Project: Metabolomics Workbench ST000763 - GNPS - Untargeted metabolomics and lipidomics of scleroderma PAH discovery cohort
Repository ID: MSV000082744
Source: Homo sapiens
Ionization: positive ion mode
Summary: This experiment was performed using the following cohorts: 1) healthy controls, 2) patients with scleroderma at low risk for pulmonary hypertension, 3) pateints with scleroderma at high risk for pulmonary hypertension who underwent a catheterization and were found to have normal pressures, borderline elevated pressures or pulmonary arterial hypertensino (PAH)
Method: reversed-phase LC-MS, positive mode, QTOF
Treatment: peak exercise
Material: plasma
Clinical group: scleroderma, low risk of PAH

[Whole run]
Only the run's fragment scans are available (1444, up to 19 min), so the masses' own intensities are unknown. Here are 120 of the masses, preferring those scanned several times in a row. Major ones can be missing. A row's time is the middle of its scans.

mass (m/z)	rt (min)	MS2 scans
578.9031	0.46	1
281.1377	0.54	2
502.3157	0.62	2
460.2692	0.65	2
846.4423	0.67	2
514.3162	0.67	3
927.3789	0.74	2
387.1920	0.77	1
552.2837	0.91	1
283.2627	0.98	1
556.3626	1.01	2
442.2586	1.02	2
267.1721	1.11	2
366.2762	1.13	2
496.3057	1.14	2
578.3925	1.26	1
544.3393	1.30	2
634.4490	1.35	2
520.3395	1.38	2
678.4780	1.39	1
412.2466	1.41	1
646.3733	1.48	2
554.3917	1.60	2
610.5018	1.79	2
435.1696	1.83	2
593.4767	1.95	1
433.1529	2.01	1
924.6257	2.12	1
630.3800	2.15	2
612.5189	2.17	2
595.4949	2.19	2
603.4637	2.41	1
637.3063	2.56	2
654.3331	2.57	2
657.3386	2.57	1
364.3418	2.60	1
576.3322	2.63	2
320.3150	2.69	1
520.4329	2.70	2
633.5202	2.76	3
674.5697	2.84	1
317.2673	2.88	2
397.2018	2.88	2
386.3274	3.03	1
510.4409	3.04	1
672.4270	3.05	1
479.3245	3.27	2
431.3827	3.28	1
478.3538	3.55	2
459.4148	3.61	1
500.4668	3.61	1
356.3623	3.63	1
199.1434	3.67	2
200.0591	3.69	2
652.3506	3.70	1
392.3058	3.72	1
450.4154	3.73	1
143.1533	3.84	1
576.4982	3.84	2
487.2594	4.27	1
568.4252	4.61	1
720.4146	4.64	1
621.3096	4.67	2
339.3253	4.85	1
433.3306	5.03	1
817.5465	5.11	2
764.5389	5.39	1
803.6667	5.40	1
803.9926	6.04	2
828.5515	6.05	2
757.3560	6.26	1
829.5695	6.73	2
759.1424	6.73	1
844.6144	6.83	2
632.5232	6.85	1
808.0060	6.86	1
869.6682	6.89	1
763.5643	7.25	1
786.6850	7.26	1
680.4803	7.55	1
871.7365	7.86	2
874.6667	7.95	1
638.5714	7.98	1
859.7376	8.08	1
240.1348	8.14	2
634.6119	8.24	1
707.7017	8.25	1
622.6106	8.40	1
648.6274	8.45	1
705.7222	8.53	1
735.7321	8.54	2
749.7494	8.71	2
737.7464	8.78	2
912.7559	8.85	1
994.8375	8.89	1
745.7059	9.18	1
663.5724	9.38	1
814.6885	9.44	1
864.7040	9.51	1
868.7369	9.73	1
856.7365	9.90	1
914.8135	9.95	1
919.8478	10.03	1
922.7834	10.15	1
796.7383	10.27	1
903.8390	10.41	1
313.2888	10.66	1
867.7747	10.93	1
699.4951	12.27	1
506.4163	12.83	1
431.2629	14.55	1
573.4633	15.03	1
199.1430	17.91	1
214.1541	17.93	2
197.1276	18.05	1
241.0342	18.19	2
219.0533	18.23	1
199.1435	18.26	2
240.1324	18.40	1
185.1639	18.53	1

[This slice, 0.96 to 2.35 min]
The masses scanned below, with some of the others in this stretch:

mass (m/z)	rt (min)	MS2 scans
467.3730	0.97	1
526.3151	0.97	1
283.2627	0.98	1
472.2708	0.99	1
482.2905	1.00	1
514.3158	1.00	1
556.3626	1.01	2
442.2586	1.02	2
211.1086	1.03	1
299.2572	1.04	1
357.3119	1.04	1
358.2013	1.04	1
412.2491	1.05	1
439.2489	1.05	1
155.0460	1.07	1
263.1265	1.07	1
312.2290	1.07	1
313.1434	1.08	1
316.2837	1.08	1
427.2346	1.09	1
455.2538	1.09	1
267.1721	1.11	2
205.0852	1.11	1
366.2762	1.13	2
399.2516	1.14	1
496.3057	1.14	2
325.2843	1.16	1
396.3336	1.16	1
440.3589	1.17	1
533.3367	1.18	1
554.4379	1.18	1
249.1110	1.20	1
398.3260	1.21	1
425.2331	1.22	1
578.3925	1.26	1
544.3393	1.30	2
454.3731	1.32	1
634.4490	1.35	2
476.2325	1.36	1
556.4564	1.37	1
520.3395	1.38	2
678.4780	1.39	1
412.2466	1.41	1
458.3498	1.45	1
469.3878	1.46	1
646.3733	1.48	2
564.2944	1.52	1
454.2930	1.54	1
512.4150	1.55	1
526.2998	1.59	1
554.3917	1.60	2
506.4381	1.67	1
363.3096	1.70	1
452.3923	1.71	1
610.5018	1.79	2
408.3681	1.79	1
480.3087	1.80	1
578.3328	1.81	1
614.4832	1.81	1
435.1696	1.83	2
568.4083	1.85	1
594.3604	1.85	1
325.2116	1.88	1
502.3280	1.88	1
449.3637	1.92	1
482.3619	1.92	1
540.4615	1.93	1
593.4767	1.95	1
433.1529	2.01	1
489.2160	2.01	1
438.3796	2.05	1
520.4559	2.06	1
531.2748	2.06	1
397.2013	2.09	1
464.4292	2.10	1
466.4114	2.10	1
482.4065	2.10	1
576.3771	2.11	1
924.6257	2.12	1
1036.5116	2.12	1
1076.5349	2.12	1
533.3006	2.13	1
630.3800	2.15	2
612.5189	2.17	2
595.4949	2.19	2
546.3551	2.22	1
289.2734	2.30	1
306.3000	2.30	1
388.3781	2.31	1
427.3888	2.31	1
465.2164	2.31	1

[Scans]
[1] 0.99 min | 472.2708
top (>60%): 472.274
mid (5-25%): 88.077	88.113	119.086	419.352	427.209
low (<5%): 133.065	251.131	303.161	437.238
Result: By mass alone: 119.086 C9H11+.

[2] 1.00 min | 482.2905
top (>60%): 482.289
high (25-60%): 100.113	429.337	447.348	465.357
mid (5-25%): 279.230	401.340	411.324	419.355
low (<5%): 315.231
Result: By mass alone: 100.113 C6H14N+.

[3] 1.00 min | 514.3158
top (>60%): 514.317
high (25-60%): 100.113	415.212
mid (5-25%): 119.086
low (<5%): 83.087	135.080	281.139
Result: By mass alone: 119.086 C9H11+, 100.113 C6H14N+. Tentative formulas, best first: C30H44NO6+ 0.57.

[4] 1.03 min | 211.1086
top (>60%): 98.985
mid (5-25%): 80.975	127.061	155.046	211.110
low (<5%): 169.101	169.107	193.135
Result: Tentatively Di-n-butyl phosphate, CCCCOP(=O)(O)OCCCC or a related isomer (C8H19O4P, [M+H]+). (p = 0.61).
Candidates for C8H19O4P [M+H]+, with the chance of each: Di-n-butyl phosphate, CCCCOP(=O)(O)OCCCC 0.47; bis(2-methylpropyl) hydrogen phosphate, CC(C)COP(=O)(O)OCC(C)C 0.09; something else 0.44

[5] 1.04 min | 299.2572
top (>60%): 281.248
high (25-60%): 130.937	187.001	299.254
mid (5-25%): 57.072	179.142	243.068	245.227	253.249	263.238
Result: Neutral losses: H2O to 281.248, 3 H2O to 245.227. Ion formula C18H35O3+; adduct and structure open. This scan alone may not settle the call. (p = 0.94).
Candidates for C18H34O3 [M+H]+, with the chance of each: FA 18:1+1O, CCCCCCCCC1OC1CCCCCCCC(=O)O 0.23; 10-Oxooctadecanoic acid, CCCCCCCCC(=O)CCCCCCCCC(=O)O 0.14; 4-Oxooctadecanoic acid, CCCCCCCCCCCCCCC(=O)CCC(=O)O 0.03; something else 0.60

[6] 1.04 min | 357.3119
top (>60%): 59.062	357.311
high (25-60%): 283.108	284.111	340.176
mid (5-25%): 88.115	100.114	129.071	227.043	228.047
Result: By mass alone: 129.071 C10H9+.

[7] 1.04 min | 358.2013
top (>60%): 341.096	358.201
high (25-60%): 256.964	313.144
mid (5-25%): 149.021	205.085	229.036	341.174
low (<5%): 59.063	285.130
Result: Neutral losses: C2H7N to 313.144.

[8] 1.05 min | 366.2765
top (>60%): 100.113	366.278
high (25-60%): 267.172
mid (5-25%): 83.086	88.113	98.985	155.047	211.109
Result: Tentative composition C18H41NO4P+. (p = 0.69) Class: Organic phosphoric acids and derivatives.

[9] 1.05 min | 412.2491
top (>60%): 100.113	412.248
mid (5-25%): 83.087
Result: By mass alone: 100.113 C6H14N+, 83.087 C6H11+. Tentative formulas, best first: C25H34NO4+ 0.40.

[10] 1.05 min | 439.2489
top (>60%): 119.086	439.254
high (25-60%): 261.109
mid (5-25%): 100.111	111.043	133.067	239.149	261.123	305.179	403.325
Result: By mass alone: 119.086 C9H11+, 100.111 C6H14N+.

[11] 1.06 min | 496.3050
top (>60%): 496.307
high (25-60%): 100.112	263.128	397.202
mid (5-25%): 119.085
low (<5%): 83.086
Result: By mass alone: 119.085 C9H11+, 100.112 C6H14N+, 83.086 C6H11+. Tentative formulas, best first: C30H42NO5+ 0.65; C23H47NO8P+ 0.08.

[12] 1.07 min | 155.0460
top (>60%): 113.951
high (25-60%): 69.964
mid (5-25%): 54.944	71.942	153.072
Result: Likely inorganic or metal-containing ion. (p = 0.80)

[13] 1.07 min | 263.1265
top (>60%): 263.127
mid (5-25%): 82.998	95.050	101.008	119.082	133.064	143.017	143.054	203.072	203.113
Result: Ion formula C15H19O4+; adduct and structure open. This scan alone may not settle the call.

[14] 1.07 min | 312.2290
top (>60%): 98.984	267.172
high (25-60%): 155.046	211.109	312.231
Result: Neutral losses: C2H7N to 267.172. Likely formula C14H31O4P ([M+NH4]+, ion C14H35NO4P+). (p = 0.71). Class: Organic phosphoric acids and derivatives.
Candidates for C14H31O4P [M+NH4]+, with the chance of each: dibutyl hexyl phosphate, CCCCCCOP(=O)(OCCCC)OCCCC 0.11; butyl ethyl octyl phosphate, CCCCCCCCOP(=O)(OCC)OCCCC 0.04; something else 0.85

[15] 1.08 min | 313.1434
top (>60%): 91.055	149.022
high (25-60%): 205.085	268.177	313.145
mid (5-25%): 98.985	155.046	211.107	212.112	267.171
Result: Ion formula C19H21O4+; adduct and structure open. (p = 1.00) Class: Benzene and substituted derivatives. Possibly formed in the source.

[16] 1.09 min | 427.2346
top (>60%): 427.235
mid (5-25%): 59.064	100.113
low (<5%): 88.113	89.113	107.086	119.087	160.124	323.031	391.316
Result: By mass alone: 107.086 C8H11+, 100.113 C6H14N+, 88.113 C5H14N+.

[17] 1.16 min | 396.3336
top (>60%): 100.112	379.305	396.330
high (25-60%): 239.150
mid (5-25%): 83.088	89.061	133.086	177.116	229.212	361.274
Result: Ion formula C20H46NO6+; adduct and structure open. (p = 0.99)

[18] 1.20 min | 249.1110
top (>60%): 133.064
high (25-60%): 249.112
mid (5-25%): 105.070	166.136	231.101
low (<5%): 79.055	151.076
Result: Ion formula C14H17O4+; adduct and structure open. (p = 1.00)

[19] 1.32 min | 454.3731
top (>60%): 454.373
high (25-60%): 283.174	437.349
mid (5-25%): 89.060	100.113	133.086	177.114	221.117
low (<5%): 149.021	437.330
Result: Likely formula C23H48O7 ([M+NH4]+, ion C23H52NO7+). (p = 0.94). Class: Organooxygen compounds.
Candidates for C23H48O7 [M+NH4]+, with the chance of each: CCCCCCCCCCCOCCOCCOCCOCCOCCOCCO 0.39; CCCCCCCCCC(C)OCCOCCOCCOCCOCCOCCO (in silico) 0.03; something else 0.58

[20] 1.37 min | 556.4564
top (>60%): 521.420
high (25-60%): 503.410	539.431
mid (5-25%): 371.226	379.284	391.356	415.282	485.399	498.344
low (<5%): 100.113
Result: Neutral losses: NH3 to 539.431, H2O + NH3 to 521.420.

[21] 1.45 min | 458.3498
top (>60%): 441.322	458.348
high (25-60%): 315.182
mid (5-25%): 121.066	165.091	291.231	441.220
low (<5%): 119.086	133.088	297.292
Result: Neutral losses: NH3 to 441.322. Tentative composition C25H48NO6+. (p = 0.67).
Candidates for C25H44O6 [M+NH4]+, with the chance of each: CCCCCCCCCc1ccc(OCCOCCOCCOCCOCCO)cc1 0.21; CCCCCCC(C)(C)c1ccc(OCCOCCOCCOCCOCCO)cc1 0.15; something else 0.64

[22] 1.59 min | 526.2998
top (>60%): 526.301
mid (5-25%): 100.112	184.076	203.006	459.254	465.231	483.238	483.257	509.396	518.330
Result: By mass alone: 100.112 C6H14N+.

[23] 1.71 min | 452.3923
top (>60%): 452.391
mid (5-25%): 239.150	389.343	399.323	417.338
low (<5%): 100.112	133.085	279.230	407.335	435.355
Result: Neutral losses: C2H7N to 407.335. By mass alone: 100.112 C6H14N+.

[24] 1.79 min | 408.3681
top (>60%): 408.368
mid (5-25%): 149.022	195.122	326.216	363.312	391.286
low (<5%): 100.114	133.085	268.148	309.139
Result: Neutral losses: C2H7N to 363.312. Tentative composition C22H50NO5+. This scan alone may not settle the call.

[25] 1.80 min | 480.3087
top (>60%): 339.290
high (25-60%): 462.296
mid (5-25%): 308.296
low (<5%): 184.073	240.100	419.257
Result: [M+H]+ of LPE 18:1, C23H46NO7P (rule-based lipid annotation).

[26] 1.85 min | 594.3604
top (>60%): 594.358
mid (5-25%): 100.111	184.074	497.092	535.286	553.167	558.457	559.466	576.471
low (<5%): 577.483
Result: Neutral losses: C3H9N to 535.286. By mass alone: 100.111 C6H14N+.

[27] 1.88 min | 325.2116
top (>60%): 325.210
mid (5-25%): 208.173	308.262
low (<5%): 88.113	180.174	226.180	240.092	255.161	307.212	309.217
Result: No annotation.

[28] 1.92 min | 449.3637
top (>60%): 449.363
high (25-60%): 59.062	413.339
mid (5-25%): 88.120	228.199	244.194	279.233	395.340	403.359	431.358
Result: Neutral losses: CH2O2 to 403.359. Tentative composition C28H49O4+. This scan alone may not settle the call.

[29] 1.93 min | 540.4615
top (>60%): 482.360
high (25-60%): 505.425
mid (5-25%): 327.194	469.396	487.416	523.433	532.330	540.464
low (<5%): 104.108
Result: Neutral losses: H2O + NH3 to 505.425. Tentative composition C32H62NO5+.

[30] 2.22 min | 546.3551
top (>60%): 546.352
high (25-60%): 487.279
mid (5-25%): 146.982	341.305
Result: Probably LPC 18:0, C26H54NO7P, as [M+Na]+. (p = 0.74)

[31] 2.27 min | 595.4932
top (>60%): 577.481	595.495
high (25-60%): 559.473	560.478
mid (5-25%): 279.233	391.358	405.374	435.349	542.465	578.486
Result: Ion formula C36H67O6+; adduct and structure open. (p = 0.95)

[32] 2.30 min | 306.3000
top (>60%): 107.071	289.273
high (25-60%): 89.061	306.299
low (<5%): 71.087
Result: Likely formula C17H36O3 ([M+NH4]+, ion C17H40NO3+). (p = 0.95). Class: Organooxygen compounds.
Candidates for C17H36O3 [M+NH4]+, with the chance of each: 2-(2-tridecoxyethoxy)ethanol, CCCCCCCCCCCCCOCCOCCO 0.44; 2-[2-(11-methyldodecoxy)ethoxy]ethanol, CC(C)CCCCCCCCCCOCCOCCO 0.03; something else 0.53

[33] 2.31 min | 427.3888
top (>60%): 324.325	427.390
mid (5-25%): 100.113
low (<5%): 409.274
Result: By mass alone: 100.113 C6H14N+. Tentative formulas, best first: C25H51N2O3+ 0.58. Top candidate: [M+H]+ of C25H50N2O3.

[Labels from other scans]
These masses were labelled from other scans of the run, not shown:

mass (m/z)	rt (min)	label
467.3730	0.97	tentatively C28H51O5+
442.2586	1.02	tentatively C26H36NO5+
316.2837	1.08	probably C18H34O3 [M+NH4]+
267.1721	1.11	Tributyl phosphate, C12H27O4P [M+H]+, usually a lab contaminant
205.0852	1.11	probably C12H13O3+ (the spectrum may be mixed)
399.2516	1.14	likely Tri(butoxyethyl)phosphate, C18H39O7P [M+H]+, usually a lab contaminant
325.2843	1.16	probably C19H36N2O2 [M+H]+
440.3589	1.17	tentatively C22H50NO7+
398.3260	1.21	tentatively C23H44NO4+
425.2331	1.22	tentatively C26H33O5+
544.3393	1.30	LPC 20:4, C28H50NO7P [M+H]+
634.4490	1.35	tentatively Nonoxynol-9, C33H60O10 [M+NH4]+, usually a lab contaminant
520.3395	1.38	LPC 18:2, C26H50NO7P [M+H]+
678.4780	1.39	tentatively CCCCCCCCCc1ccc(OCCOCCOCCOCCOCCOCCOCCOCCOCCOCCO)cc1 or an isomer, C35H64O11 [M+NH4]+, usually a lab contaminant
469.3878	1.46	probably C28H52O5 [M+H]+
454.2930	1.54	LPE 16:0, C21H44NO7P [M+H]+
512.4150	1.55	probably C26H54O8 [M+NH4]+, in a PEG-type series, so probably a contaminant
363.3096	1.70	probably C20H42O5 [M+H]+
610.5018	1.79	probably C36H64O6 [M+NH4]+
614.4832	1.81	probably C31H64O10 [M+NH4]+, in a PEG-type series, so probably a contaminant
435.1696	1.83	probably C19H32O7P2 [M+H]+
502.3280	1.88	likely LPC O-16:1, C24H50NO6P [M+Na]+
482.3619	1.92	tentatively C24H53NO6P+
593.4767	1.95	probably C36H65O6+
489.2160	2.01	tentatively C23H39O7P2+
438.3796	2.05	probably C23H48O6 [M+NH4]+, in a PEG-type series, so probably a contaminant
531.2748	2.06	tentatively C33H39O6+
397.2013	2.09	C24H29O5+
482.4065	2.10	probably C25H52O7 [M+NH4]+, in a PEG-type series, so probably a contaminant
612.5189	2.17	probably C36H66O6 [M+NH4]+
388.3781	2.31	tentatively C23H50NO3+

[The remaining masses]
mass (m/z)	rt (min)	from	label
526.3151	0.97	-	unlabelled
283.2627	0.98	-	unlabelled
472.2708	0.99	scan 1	unlabelled
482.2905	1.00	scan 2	unlabelled
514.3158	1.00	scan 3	unlabelled
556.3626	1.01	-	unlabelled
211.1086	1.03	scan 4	tentatively Di-n-butyl phosphate or an isomer, C8H19O4P [M+H]+, usually a lab contaminant
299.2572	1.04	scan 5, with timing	probably [M+H]+ of the molecule that gives 316.2837 (C18H34O3)
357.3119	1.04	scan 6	unlabelled
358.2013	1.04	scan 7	unlabelled
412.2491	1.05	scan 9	unlabelled
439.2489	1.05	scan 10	unlabelled
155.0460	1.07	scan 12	probably an inorganic or metal-containing ion
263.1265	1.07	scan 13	probably C15H19O4+
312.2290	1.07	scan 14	probably C14H31O4P [M+NH4]+
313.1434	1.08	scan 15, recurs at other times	C19H21O4+ (perhaps background, or a peak's tail)
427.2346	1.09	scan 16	unlabelled
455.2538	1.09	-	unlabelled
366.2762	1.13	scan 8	tentatively C18H41NO4P+
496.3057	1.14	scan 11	unlabelled
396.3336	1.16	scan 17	C20H46NO6+
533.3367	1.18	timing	probably [2M+H]+ of the molecule that gives 267.1721 (Tributyl phosphate), usually a lab contaminant
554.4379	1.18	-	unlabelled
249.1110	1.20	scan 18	C14H17O4+
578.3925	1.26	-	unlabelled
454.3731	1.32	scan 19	probably C23H48O7 [M+NH4]+
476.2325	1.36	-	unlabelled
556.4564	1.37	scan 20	unlabelled
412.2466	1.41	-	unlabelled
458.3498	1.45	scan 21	tentatively C25H48NO6+
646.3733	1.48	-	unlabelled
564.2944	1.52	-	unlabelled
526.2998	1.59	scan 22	unlabelled
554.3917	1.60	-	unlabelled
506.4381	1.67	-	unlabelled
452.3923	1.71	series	probably a PEG-type polymer or detergent, in a series 44.026 Da apart in neutral mass
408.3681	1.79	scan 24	tentatively C22H50NO5+, in a PEG-type series, so probably a contaminant
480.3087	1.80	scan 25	LPE 18:1, C23H46NO7P [M+H]+
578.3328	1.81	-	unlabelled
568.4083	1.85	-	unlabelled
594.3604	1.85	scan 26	unlabelled
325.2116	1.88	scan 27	unlabelled
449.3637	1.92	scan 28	tentatively C28H49O4+
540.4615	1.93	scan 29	tentatively C32H62NO5+
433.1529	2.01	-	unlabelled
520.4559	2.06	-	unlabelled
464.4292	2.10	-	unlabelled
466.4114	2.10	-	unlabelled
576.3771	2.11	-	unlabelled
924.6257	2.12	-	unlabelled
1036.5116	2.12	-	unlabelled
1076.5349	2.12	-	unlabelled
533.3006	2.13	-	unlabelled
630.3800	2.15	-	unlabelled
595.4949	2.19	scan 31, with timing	probably [M+H]+ of the molecule that gives 612.5189 (C36H66O6)
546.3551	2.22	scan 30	likely LPC 18:0, C26H54NO7P [M+Na]+
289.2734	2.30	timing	probably [M+H]+ of the molecule that gives 306.3000 (C17H36O3), in a PEG-type series, so probably a contaminant
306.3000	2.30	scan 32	probably C17H36O3 [M+NH4]+, in a PEG-type series, so probably a contaminant
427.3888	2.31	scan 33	unlabelled
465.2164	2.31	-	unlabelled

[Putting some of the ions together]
- At 1.08 min, 2 masses probably come from one molecule, C18H34O3: 316.2837 [M+NH4]+ and 299.2572 [M+H]+.
- At 1.11 min, 2 masses probably come from one molecule, Tributyl phosphate (C12H27O4P), usually a lab contaminant: 267.1721 [M+H]+ and 533.3367 [2M+H]+.
- At 2.17 min, 2 masses probably come from one molecule, C36H66O6: 612.5189 [M+NH4]+ and 595.4949 [M+H]+.
- At 2.30 min, 2 masses probably come from one molecule, C17H36O3, in a PEG-type series, so probably a contaminant: 306.3000 [M+NH4]+ and 289.2734 [M+H]+.